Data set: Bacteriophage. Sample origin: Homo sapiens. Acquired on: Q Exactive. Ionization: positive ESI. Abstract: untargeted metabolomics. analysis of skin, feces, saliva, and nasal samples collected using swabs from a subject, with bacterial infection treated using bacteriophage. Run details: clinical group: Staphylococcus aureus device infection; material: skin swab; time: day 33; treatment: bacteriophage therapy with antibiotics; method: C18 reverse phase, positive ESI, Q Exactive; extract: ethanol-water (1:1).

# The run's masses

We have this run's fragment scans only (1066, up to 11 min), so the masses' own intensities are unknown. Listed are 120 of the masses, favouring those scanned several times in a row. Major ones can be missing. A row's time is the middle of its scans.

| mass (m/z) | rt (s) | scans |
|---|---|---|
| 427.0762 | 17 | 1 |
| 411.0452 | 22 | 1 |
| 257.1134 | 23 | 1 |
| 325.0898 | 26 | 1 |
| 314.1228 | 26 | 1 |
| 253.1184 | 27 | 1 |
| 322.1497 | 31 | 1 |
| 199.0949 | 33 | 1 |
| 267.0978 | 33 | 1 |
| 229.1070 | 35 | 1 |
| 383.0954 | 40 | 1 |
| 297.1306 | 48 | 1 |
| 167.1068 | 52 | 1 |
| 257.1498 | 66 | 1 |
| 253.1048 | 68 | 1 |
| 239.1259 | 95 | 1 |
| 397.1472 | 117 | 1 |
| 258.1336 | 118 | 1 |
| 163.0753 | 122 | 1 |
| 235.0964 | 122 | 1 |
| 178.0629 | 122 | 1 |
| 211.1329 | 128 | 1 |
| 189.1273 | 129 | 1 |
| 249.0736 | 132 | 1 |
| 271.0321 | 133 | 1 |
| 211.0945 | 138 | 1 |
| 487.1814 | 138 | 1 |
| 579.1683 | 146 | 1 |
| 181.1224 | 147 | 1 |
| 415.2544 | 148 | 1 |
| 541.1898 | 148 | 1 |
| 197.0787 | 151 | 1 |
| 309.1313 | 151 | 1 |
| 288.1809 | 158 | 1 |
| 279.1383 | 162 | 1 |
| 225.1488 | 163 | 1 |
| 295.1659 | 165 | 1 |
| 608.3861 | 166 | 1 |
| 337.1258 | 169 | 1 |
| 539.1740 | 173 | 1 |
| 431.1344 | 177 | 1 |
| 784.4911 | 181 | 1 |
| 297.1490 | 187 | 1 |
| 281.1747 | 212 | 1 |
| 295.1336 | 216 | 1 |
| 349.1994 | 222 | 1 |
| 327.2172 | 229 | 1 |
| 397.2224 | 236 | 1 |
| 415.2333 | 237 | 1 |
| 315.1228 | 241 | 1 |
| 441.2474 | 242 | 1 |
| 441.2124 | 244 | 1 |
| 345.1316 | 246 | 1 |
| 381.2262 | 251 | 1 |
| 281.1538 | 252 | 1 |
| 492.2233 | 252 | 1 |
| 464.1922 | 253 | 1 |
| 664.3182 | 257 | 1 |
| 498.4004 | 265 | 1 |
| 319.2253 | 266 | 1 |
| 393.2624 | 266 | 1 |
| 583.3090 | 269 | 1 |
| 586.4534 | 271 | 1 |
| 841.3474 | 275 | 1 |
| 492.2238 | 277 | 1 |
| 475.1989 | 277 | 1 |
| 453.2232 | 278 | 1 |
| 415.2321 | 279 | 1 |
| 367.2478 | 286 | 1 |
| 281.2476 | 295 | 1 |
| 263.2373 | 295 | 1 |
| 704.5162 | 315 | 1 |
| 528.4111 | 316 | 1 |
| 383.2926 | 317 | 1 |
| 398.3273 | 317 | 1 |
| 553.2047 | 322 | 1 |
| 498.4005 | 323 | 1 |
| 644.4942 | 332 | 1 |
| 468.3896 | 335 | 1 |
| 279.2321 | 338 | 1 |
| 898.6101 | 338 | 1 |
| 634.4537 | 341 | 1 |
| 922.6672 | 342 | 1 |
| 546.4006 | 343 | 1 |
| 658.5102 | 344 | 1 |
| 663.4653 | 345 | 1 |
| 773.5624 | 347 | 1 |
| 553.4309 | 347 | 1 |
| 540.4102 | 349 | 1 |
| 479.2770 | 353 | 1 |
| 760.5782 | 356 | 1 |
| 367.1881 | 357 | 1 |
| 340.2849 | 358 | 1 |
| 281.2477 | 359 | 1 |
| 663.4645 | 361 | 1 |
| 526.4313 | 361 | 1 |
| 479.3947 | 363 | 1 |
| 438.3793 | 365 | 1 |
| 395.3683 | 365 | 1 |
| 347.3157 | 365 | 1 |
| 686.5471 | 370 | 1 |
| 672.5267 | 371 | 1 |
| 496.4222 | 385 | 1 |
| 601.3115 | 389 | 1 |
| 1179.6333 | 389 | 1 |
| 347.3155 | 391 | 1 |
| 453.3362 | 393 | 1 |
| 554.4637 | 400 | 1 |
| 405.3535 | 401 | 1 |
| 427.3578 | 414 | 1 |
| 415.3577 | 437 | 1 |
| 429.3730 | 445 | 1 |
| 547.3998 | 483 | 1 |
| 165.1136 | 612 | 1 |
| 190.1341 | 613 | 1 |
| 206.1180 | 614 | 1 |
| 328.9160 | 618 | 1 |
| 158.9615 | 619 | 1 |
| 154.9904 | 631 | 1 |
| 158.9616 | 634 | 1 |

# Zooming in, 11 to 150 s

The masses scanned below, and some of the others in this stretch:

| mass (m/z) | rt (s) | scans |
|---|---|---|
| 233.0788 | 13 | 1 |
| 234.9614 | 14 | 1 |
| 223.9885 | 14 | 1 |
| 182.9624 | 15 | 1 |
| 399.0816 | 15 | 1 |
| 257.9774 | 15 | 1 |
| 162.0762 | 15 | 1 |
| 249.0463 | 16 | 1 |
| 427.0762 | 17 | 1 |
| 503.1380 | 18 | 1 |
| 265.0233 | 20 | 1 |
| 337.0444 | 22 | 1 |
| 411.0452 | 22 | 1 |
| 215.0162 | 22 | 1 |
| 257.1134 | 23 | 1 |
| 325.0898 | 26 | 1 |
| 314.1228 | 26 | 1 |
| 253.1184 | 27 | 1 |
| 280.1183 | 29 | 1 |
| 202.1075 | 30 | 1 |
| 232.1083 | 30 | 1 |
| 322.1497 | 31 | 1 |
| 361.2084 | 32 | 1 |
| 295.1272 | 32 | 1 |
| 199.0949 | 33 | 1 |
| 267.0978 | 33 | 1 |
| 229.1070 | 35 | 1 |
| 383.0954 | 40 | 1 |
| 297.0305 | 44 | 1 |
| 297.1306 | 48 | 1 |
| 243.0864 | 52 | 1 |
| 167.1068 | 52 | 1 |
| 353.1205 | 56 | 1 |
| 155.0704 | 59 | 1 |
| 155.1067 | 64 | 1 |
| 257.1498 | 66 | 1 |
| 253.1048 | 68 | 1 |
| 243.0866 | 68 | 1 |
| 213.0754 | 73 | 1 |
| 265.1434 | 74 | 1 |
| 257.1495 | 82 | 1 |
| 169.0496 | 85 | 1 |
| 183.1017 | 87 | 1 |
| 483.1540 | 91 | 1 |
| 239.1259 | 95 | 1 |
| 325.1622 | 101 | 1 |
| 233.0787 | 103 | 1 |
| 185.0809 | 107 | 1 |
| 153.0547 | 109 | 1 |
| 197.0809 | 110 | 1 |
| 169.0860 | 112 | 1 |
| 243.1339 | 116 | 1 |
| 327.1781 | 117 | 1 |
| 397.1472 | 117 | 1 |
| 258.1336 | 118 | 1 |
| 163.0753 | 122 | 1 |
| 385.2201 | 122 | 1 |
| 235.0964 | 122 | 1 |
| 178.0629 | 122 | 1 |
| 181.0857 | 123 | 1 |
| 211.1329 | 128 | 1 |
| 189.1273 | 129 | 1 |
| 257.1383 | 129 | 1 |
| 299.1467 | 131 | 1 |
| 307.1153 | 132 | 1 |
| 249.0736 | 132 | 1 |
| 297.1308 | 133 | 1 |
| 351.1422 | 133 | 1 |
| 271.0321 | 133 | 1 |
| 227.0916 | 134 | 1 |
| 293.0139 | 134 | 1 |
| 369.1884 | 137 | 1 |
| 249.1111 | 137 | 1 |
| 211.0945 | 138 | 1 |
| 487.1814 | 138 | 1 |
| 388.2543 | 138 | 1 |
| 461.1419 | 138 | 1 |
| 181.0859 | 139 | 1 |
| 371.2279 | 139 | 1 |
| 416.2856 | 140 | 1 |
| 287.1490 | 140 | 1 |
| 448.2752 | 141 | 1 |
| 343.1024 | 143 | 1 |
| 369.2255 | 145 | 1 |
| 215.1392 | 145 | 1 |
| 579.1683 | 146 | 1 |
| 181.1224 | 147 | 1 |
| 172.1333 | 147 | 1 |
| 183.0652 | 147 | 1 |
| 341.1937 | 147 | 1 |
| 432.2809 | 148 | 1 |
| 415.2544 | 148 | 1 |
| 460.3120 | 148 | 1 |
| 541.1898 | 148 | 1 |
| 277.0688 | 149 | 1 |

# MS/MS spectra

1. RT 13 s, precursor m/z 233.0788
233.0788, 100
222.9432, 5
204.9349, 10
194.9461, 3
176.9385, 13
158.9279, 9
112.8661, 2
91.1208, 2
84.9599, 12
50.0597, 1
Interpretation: Likely inorganic or metal-containing ion. Estimated probability 0.80.

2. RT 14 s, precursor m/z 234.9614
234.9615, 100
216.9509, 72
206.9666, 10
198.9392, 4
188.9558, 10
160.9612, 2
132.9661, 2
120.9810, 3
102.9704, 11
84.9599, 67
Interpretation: Likely inorganic or metal-containing ion. Estimated probability 0.80.

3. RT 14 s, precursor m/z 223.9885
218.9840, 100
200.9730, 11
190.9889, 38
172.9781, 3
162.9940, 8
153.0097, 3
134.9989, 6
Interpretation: Likely metal adduct ion. Estimated probability 0.58.

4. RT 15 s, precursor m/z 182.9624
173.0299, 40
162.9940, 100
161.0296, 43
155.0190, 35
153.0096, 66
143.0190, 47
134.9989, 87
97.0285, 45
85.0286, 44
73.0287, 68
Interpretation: Unknown.

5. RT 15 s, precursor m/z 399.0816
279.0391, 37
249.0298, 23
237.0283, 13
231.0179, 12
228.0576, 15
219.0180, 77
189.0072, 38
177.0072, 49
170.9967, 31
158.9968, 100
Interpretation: Likely metal adduct ion. Estimated probability 0.83.

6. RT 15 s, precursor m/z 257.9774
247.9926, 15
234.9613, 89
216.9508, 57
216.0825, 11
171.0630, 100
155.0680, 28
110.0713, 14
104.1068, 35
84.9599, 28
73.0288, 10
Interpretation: Likely inorganic or metal-containing ion. A better scan would help confirm this. Estimated probability 0.78.

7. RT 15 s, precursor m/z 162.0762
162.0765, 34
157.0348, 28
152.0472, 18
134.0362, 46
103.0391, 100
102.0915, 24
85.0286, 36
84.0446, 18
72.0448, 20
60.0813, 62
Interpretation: Ion formula C6H12NO4+; adduct and structure open. Estimated probability 0.99.
Fragment ions:
162.0765 precursor
103.0391 C4H7O3+ loss of C2H5NO
85.0286 C4H5O2+ loss of C2H7NO2
84.0446 C4H6NO+ loss of C2H6O3
72.0448 C3H6NO+ loss of C3H6O3
60.0813 C3H10N+ loss of C3H2O4
Possible structures for C6H13NO5 [M+H-H2O]+ (probability):
Glucosamine, NC1C(O)OC(CO)C(O)C1O 26%
3-amino-3-deoxy-glucopyranose, NC1C(O)C(O)OC(CO)C1O 4%
2-amino-3,4,5,6-tetrahydroxyhexanal, NC(C=O)C(O)C(O)C(O)CO 3%
something else 67%

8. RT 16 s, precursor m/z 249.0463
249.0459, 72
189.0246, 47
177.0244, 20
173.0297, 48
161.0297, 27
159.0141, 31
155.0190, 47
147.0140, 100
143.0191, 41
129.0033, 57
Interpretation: Precursor loses C2H4O2 to 189.0246.

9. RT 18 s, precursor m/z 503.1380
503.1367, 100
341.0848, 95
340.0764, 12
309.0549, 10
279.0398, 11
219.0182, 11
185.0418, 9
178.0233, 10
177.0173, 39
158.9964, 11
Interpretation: Likely formula C19H28O14 ([M+Na]+, ion C19H28NaO14+). Estimated probability 0.92. Likely class: Organooxygen compounds. A better scan would help confirm this.
Fragment ions:
503.1367 precursor
341.0848 C13H18NaO9+ loss of C6H10O5
340.0764 C13H17NaO9+•
185.0418 C6H10NaO5+
Possible structures for C19H28O14 [M+Na]+ (probability):
COc1cc(O)cc(OC2OC(CO)C(O)C(O)C2O)c1OC1OC(CO)C(O)C(O)C1O (in silico) 10%
COc1c(OC2OC(CO)C(O)C(O)C2O)ccc(OC2OC(CO)C(O)C(O)C2O)c1O (in silico) 4%
COc1cc(OC2OC(CO)C(O)C(O)C2O)cc(O)c1OC1OC(CO)C(O)C(O)C1O (in silico) 3%
something else 83%

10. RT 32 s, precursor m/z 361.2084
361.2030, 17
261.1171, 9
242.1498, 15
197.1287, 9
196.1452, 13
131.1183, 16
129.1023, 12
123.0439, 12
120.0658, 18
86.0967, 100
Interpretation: Candidate ion formulas, none certain: C15H29N4O6+, score 0.44. By mass alone: 131.1183 C6H15N2O+, 129.1023 C6H13N2O+, 123.0439 C7H7O2+, 120.0658 C4H10NO3+, 86.0967 C5H12N+.

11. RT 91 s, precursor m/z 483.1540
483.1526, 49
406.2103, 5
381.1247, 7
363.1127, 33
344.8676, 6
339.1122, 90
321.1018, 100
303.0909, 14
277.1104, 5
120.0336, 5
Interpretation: Candidate ion formulas, none certain: C24H29NaO7P+, score 0.16. Precursor loses C6H10O5 to 321.1018, C6H12O6 to 303.0909.

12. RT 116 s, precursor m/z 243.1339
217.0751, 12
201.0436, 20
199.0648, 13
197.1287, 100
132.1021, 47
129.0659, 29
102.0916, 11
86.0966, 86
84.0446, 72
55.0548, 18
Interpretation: Likely formula C11H18N2O4 ([M+H]+, ion C11H19N2O4+). Estimated probability 0.80. Likely class: Carboxylic acids and derivatives.
Fragment ions:
197.1287 C10H17N2O2+ loss of CH2O2
132.1021 C6H14NO2+ loss of C5H5NO2
129.0659 C5H9N2O2+ loss of C6H10O2
102.0916 C5H12NO+ loss of C6H7NO3
86.0966 C5H12N+ loss of C6H7NO4
84.0446 C4H6NO+ loss of C7H13NO3
55.0548 C4H7+ loss of C7H12N2O4
Possible structures for C11H18N2O4 [M+H]+ (probability):
3-(5-butan-2-yl-3,6-dioxopiperazin-2-yl)propanoic acid, CCC(C)C1NC(=O)C(CCC(=O)O)NC1=O 4%
PyroglutamylIsoleucine, CCC(C)C(NC(=O)C1CCC(=O)N1)C(=O)O 4%
Pyroglutamylleucine, CC(C)CC(NC(=O)C1CCC(=O)N1)C(=O)O 4%
something else 88%

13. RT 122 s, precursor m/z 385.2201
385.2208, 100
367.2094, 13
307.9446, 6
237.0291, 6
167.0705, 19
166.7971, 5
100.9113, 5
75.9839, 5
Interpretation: Precursor loses H2O to 367.2094. By mass alone: 167.0705 C9H11O3+.

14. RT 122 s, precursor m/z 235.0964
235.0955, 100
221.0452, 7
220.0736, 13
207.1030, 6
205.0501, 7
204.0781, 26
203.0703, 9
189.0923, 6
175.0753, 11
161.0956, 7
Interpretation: Tentative composition C13H15O4+. Estimated probability 0.82.
Fragment ions:
235.0955 precursor
220.0736 C12H12O4+•
205.0501 C11H9O4+ loss of C2H6
204.0781 C12H12O3+•
203.0703 C12H11O3+ loss of CH4O
189.0923 C12H13O2+ loss of CH2O2
175.0753 C11H11O2+ loss of C2H4O2
161.0956 C11H13O+ loss of C2H2O3
Possible structures for C13H14O4 [M+H]+ (probability):
5,8-dimethoxy-6-methylnaphthalene-1,2-diol, COc1c(C)cc(OC)c2c(O)c(O)ccc12 9%
3,6,8-Trimethoxynaphthalen-1-ol, COc1cc(O)c2c(OC)cc(OC)cc2c1 7%
something else 84%

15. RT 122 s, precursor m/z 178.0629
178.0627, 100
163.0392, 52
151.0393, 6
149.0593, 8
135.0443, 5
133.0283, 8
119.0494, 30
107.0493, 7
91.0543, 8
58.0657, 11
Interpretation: Probably not a sample metabolite as such: calcium adduct ion, CaC4H14N2O3+. Estimated probability 0.57.

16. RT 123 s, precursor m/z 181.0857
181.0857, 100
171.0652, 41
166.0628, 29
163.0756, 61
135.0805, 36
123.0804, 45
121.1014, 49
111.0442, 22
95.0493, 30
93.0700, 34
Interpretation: Tentative composition C10H13O3+. Estimated probability 0.65.
Fragment ions:
181.0857 precursor
166.0628 C9H10O3+•
163.0756 C10H11O2+ loss of H2O
135.0805 C9H11O+ loss of CH2O2
123.0804 C8H11O+ loss of C2H2O2
111.0442 C6H7O2+ loss of C4H6O
95.0493 C6H7O+ loss of C4H6O2
93.0700 C7H9+ loss of C3H4O3

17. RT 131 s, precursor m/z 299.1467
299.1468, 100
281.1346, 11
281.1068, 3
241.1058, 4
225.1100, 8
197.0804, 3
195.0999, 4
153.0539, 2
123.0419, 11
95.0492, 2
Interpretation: Tentative composition C13H24NaO6+. Estimated probability 0.73.
Fragment ions:
299.1468 precursor
241.1058 C10H18NaO5+ loss of C3H6O
225.1100 C10H18NaO4+ loss of C3H6O2
197.0804 C10H13O4+
195.0999 C9H16NaO3+ loss of C4H8O3
153.0539 C8H9O3+
123.0419 C5H8NaO2+ loss of C8H16O4
95.0492 C6H7O+

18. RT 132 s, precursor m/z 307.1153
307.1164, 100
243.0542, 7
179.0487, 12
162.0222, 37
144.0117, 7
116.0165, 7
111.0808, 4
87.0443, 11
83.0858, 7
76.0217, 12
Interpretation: Tentative composition C14H20NaO6+. A better scan would help confirm this.

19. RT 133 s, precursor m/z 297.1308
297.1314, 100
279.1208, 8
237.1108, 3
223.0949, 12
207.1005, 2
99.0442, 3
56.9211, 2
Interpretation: Tentative composition C13H22NaO6+. Estimated probability 0.68.
Fragment ions:
297.1314 precursor
279.1208 C13H20NaO5+ loss of H2O
237.1108 C11H18NaO4+ loss of C2H4O2
223.0949 C10H16NaO4+ loss of C3H6O2
207.1005 C10H16NaO3+ loss of C3H6O3
99.0442 C5H7O2+ loss of C8H15NaO4

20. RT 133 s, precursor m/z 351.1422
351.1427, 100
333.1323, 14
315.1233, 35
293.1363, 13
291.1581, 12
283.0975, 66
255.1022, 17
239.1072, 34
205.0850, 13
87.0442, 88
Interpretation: Precursor loses H2O to 333.1323, C6H10O4 to 205.0850. By mass alone: 87.0442 C4H7O2+.

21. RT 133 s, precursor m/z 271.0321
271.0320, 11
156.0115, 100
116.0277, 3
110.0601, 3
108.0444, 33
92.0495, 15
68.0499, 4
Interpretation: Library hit: sulfamethizole; C9H10N4O2S2; [M+H]+; Cc1nnc(NS(=O)(=O)c2ccc(N)cc2)s1. Class: Benzene and substituted derivatives.
Fragment ions:
271.0320 precursor
156.0115 C6H6NO2S+ from *S(=O)(=O)c1ccc(N)cc1
116.0277 C3H6N3S+ loss of C6H5NO2S
110.0601 C6H8NO+ loss of C3H3N3OS2
108.0444 C6H6NO+ loss of C3H5N3OS2
92.0495 C6H6N+ from *c1ccc(N)cc1

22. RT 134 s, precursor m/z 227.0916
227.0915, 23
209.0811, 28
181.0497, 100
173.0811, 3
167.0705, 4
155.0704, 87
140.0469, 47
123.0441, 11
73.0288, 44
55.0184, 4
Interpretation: [M+H]+ of C11H14O5, probably COc1cc(C(=O)CCO)cc(OC)c1O. Estimated probability 0.73. Likely class: Organooxygen compounds.
Fragment ions:
227.0915 precursor
209.0811 C11H13O4+ loss of H2O
181.0497 C9H9O4+ loss of C2H6O
167.0705 C9H11O3+ loss of C2H4O2
155.0704 C8H11O3+ from *c1cc(OC)c(O)c(OC)c1
140.0469 C7H8O3+•
123.0441 C7H7O2+ loss of C4H8O3
73.0288 C3H5O2+ loss of C8H10O3
55.0184 C3H3O+ loss of C8H12O4
Possible structures for C11H14O5 [M+H]+ (probability):
COc1cc(C(=O)CCO)cc(OC)c1O 73%
something else 27%

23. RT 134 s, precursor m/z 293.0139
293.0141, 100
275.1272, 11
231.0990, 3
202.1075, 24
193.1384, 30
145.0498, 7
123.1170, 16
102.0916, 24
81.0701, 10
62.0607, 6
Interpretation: Appears at about the same time as scan 21, and together they fit one molecule, C9H10N4O2S2, as [M+H]+ there and [M+Na]+ here. So this ion is probably C9H10N4NaO2S2+.

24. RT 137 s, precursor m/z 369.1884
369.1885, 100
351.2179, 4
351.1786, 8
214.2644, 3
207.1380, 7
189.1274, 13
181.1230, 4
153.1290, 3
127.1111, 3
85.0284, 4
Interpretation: Precursor loses H2O to 351.1786. By mass alone: 85.0284 C4H5O2+.

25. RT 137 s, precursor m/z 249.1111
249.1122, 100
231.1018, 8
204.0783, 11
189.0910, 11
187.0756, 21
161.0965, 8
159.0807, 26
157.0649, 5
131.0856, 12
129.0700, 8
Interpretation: Precursor loses H2O to 231.1018, C2H4O2 to 189.0910. By mass alone: 131.0856 C10H11+, 129.0700 C10H9+.

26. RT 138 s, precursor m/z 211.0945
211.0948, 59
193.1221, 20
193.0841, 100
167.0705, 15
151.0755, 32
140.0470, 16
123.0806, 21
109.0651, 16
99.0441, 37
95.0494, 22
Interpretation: Precursor loses H2O to 193.0841. By mass alone: 167.0705 C9H11O3+, 99.0441 C5H7O2+.

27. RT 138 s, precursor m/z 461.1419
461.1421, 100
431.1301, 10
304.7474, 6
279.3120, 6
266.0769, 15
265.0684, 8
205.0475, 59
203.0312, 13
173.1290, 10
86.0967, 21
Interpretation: Candidate ion formulas, none certain: C19H21N6O8+, score 0.20. By mass alone: 173.1290 C8H17N2O2+, 86.0967 C5H12N+.

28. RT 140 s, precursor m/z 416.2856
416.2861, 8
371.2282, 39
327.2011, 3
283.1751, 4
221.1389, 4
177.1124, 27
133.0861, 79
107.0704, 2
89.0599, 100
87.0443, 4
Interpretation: Likely formula C18H38O9 ([M+NH4]+, ion C18H42NO9+). Estimated probability 0.84. Likely class: Organooxygen compounds.
Fragment ions:
416.2861 precursor
371.2282 C16H35O9+ loss of C2H7N
283.1751 C12H27O7+ loss of C6H15NO2
177.1124 C8H17O4+
133.0861 C6H13O3+
89.0599 C4H9O2+
87.0443 C4H7O2+
Possible structures for C18H38O9 [M+NH4]+ (probability):
3,6,9,12,15,18,21,24-octaoxahexacosan-1-ol, CCOCCOCCOCCOCCOCCOCCOCCOCCO 41%
something else 59%

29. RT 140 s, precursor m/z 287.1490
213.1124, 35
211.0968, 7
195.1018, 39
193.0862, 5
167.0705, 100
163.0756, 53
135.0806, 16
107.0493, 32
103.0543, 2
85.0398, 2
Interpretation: [M+H]+ of C14H22O6; best candidate, uncertain: COc1cc(CCCO)cc(OC)c1OC(CO)CO. Estimated probability 0.68. Likely class: Benzene and substituted derivatives.
Fragment ions:
213.1124 C11H17O4+ loss of C3H6O2
211.0968 C11H15O4+ loss of C3H8O2
195.1018 C11H15O3+ loss of C3H8O3
193.0862 C11H13O3+
167.0705 C9H11O3+ loss of C5H12O3
135.0806 C9H11O+ loss of C5H12O5
107.0493 C7H7O+ loss of C7H16O5
Possible structures for C14H22O6 [M+H]+ (probability):
COc1cc(CCCO)cc(OC)c1OC(CO)CO 68%
something else 32%

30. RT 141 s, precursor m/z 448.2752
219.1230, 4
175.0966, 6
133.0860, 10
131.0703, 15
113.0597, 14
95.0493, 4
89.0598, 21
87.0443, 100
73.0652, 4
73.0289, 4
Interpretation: Tentative composition C18H42NO11+. Estimated probability 0.66.
Fragment ions:
219.1230 C10H19O5+
175.0966 C8H15O4+
133.0860 C6H13O3+
131.0703 C6H11O3+
113.0597 C6H9O2+
95.0493 C6H7O+
89.0598 C4H9O2+
87.0443 C4H7O2+
73.0289 C3H5O2+

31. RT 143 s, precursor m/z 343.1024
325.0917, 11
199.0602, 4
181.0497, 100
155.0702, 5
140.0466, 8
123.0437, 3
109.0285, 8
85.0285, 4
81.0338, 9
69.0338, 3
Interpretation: [M+H-H2O]+ of C15H20O10; a weak lead is COc1cc(C(=O)OCC2OC(O)C(O)C(O)C2O)cc(OC)c1O or something close to it. Estimated probability 0.59. Likely class: Tannins.
Fragment ions:
325.0917 C15H17O8+ loss of H2O
181.0497 C9H9O4+ loss of C6H10O5
155.0702 C8H11O3+ loss of C7H8O6
109.0285 C6H5O2+
85.0285 C4H5O2+
81.0338 C5H5O+

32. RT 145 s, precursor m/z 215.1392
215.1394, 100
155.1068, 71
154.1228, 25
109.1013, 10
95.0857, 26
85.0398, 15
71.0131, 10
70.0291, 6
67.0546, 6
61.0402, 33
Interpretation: [M+H]+ of C10H18N2O3; best candidate, uncertain: Dethiobiotin, CC1NC(=O)NC1CCCCCC(=O)O. Estimated probability 0.59.
Fragment ions:
215.1394 precursor
155.1068 C9H15O2+ loss of CH4N2O
154.1228 C9H16NO+ loss of CH3NO2
109.1013 C8H13+ loss of C2H6N2O3
95.0857 C7H11+ loss of C3H8N2O3
85.0398 C3H5N2O+ loss of C7H14O2
71.0131 C3H3O2+ loss of C7H16N2O
70.0291 C3H4NO+ loss of C7H15NO2
67.0546 C5H7+ loss of C5H12N2O3
Possible structures for C10H18N2O3 [M+H]+ (probability):
Dethiobiotin, CC1NC(=O)NC1CCCCCC(=O)O 59%
something else 41%

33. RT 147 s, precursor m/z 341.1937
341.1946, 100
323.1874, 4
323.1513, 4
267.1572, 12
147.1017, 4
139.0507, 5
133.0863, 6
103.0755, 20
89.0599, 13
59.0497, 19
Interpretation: Tentative composition C16H30NaO6+. A better scan would help confirm this. Estimated probability 0.80.
Fragment ions:
341.1946 precursor
267.1572 C13H24NaO4+ loss of C3H6O2
147.1017 C7H15O3+ loss of C9H15NaO3
133.0863 C6H13O3+
103.0755 C5H11O2+
89.0599 C4H9O2+
59.0497 C3H7O+

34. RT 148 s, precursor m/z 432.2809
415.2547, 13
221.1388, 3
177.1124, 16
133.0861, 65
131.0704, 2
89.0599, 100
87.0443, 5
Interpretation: [M+NH4]+ of C18H38O10, probably Nonaethylene glycol, OCCOCCOCCOCCOCCOCCOCCOCCOCCO. Estimated probability 0.88. Likely class: Organooxygen compounds.
Fragment ions:
415.2547 C18H39O10+ loss of NH3
177.1124 C8H17O4+ from *CCOCCOCCOCCO
133.0861 C6H13O3+ from *CCOCCOCCO
89.0599 C4H9O2+ from *CCOCCO
87.0443 C4H7O2+
Possible structures for C18H38O10 [M+NH4]+ (probability):
Nonaethylene glycol, OCCOCCOCCOCCOCCOCCOCCOCCOCCO 88%
something else 12%

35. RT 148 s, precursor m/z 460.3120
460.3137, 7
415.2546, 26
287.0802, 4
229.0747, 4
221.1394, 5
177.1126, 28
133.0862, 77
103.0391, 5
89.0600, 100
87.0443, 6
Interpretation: [M+NH4]+ of C20H42O10; best candidate, uncertain: PEG-10EO, CCOCCOCCOCCOCCOCCOCCOCCOCCOCCO. Estimated probability 0.54. Likely class: Organooxygen compounds.
Fragment ions:
460.3137 precursor
415.2546 C18H39O10+ loss of C2H7N
221.1394 C10H21O5+
177.1126 C8H17O4+
133.0862 C6H13O3+
103.0391 C4H7O3+
89.0600 C4H9O2+
87.0443 C4H7O2+
Possible structures for C20H42O10 [M+NH4]+ (probability):
PEG-10EO, CCOCCOCCOCCOCCOCCOCCOCCOCCOCCO 54%
something else 46%

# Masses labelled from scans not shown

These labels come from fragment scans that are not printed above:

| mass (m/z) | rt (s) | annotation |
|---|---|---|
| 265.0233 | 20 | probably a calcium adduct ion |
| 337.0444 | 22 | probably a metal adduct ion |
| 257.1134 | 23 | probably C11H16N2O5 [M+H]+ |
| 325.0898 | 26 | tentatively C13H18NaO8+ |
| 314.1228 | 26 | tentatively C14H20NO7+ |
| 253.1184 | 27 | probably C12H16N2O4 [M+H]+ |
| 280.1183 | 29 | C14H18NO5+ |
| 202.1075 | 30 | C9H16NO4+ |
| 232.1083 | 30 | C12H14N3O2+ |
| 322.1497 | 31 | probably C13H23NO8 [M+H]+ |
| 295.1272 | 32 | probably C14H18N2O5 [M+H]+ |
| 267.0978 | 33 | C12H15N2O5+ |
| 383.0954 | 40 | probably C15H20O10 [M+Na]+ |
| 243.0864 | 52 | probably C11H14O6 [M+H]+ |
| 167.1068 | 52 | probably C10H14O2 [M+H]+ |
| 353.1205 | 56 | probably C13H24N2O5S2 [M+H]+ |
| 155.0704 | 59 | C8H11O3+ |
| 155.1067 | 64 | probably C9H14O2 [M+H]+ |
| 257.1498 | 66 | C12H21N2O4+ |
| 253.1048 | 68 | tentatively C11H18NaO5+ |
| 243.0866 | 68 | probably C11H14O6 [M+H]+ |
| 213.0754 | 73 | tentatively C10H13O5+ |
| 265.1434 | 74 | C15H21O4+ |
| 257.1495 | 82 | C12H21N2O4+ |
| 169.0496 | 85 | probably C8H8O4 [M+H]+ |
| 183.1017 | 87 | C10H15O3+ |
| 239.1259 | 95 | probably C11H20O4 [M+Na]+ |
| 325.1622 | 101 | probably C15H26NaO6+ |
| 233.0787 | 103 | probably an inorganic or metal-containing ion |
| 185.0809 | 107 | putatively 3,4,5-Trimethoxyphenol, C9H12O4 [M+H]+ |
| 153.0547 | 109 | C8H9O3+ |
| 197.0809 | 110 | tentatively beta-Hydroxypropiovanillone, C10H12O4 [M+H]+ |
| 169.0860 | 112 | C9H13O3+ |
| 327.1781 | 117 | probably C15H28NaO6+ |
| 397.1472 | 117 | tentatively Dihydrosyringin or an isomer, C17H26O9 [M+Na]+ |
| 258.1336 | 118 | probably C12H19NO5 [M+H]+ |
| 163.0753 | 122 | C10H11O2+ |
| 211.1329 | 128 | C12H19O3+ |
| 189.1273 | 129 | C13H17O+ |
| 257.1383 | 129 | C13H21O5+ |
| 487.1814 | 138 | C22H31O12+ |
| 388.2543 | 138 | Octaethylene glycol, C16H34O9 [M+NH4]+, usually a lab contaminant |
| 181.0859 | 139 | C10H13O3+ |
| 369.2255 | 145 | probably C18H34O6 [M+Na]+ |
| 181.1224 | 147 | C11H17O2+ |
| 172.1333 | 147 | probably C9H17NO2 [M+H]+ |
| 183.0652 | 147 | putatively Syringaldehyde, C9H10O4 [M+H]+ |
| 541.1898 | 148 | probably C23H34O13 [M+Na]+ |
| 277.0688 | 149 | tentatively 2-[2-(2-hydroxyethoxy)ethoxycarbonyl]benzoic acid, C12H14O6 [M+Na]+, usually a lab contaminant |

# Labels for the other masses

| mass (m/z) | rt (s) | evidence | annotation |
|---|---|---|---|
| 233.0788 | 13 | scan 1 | probably an inorganic or metal-containing ion |
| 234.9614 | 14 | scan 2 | probably an inorganic or metal-containing ion |
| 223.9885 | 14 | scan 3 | probably a metal adduct ion |
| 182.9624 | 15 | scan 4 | no label |
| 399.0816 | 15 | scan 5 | probably a metal adduct ion |
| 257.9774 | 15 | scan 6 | probably an inorganic or metal-containing ion |
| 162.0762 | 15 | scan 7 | C6H12NO4+ |
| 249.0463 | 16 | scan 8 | no label |
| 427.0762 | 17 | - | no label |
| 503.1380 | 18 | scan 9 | probably C19H28O14 [M+Na]+ |
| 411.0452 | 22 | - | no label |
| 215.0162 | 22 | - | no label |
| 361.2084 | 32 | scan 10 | no label |
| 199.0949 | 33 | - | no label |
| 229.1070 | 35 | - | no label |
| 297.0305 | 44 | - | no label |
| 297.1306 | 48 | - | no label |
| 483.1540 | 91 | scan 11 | no label |
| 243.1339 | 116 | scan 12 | probably C11H18N2O4 [M+H]+ |
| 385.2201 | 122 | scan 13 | no label |
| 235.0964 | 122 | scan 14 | tentatively C13H15O4+ |
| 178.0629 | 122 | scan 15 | probably a calcium adduct ion |
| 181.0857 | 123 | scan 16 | tentatively C10H13O3+ |
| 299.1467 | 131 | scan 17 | tentatively C13H24NaO6+ |
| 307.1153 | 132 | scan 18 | tentatively C14H20NaO6+ |
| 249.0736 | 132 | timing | probably [M+Na]+ of the molecule that gives 227.0916 (likely COc1cc(C(=O)CCO)cc(OC)c1O) |
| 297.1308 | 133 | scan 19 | tentatively C13H22NaO6+ |
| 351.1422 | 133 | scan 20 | no label |
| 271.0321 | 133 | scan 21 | putatively sulfamethizole, C9H10N4O2S2 [M+H]+, often an added standard |
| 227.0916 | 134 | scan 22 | likely COc1cc(C(=O)CCO)cc(OC)c1O, C11H14O5 [M+H]+ |
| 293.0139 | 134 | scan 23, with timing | probably [M+Na]+ of the molecule that gives 271.0321 (putatively sulfamethizole), often an added standard |
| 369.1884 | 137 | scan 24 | no label |
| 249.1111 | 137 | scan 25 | no label |
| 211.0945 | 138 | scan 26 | no label |
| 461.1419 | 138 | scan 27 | no label |
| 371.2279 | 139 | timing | probably [M+H]+ of the molecule that gives 388.2543 (Octaethylene glycol), usually a lab contaminant |
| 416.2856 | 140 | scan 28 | probably C18H38O9 [M+NH4]+, in a PEG-type series, so probably a contaminant |
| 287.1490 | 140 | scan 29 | tentatively COc1cc(CCCO)cc(OC)c1OC(CO)CO, C14H22O6 [M+H]+ |
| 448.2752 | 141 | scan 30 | tentatively C18H42NO11+ |
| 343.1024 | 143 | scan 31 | tentatively COc1cc(C(=O)OCC2OC(O)C(O)C(O)C2O)cc(OC)c1O or an isomer, C15H20O10 [M+H-H2O]+ |
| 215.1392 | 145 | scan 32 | tentatively Dethiobiotin, C10H18N2O3 [M+H]+ |
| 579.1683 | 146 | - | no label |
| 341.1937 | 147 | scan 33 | tentatively C16H30NaO6+ |
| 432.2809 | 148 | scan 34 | likely Nonaethylene glycol, C18H38O10 [M+NH4]+, usually a lab contaminant |
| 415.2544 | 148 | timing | probably [M+H]+ of the molecule that gives 432.2809 (likely Nonaethylene glycol), usually a lab contaminant |
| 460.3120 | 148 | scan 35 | tentatively PEG-10EO, C20H42O10 [M+NH4]+, usually a lab contaminant |

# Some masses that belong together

- At 133 s, 2 masses probably come from one molecule, putatively sulfamethizole (C9H10N4O2S2), often an added standard: 271.0321 [M+H]+ and 293.0139 [M+Na]+.
- At 134 s, 2 masses probably come from one molecule, likely COc1cc(C(=O)CCO)cc(OC)c1O (C11H14O5): 227.0916 [M+H]+ and 249.0736 [M+Na]+.
- At 138 s, 2 masses probably come from one molecule, Octaethylene glycol (C16H34O9), usually a lab contaminant: 388.2543 [M+NH4]+ and 371.2279 [M+H]+.
- At 148 s, 2 masses probably come from one molecule, likely Nonaethylene glycol (C18H38O10), usually a lab contaminant: 432.2809 [M+NH4]+ and 415.2544 [M+H]+.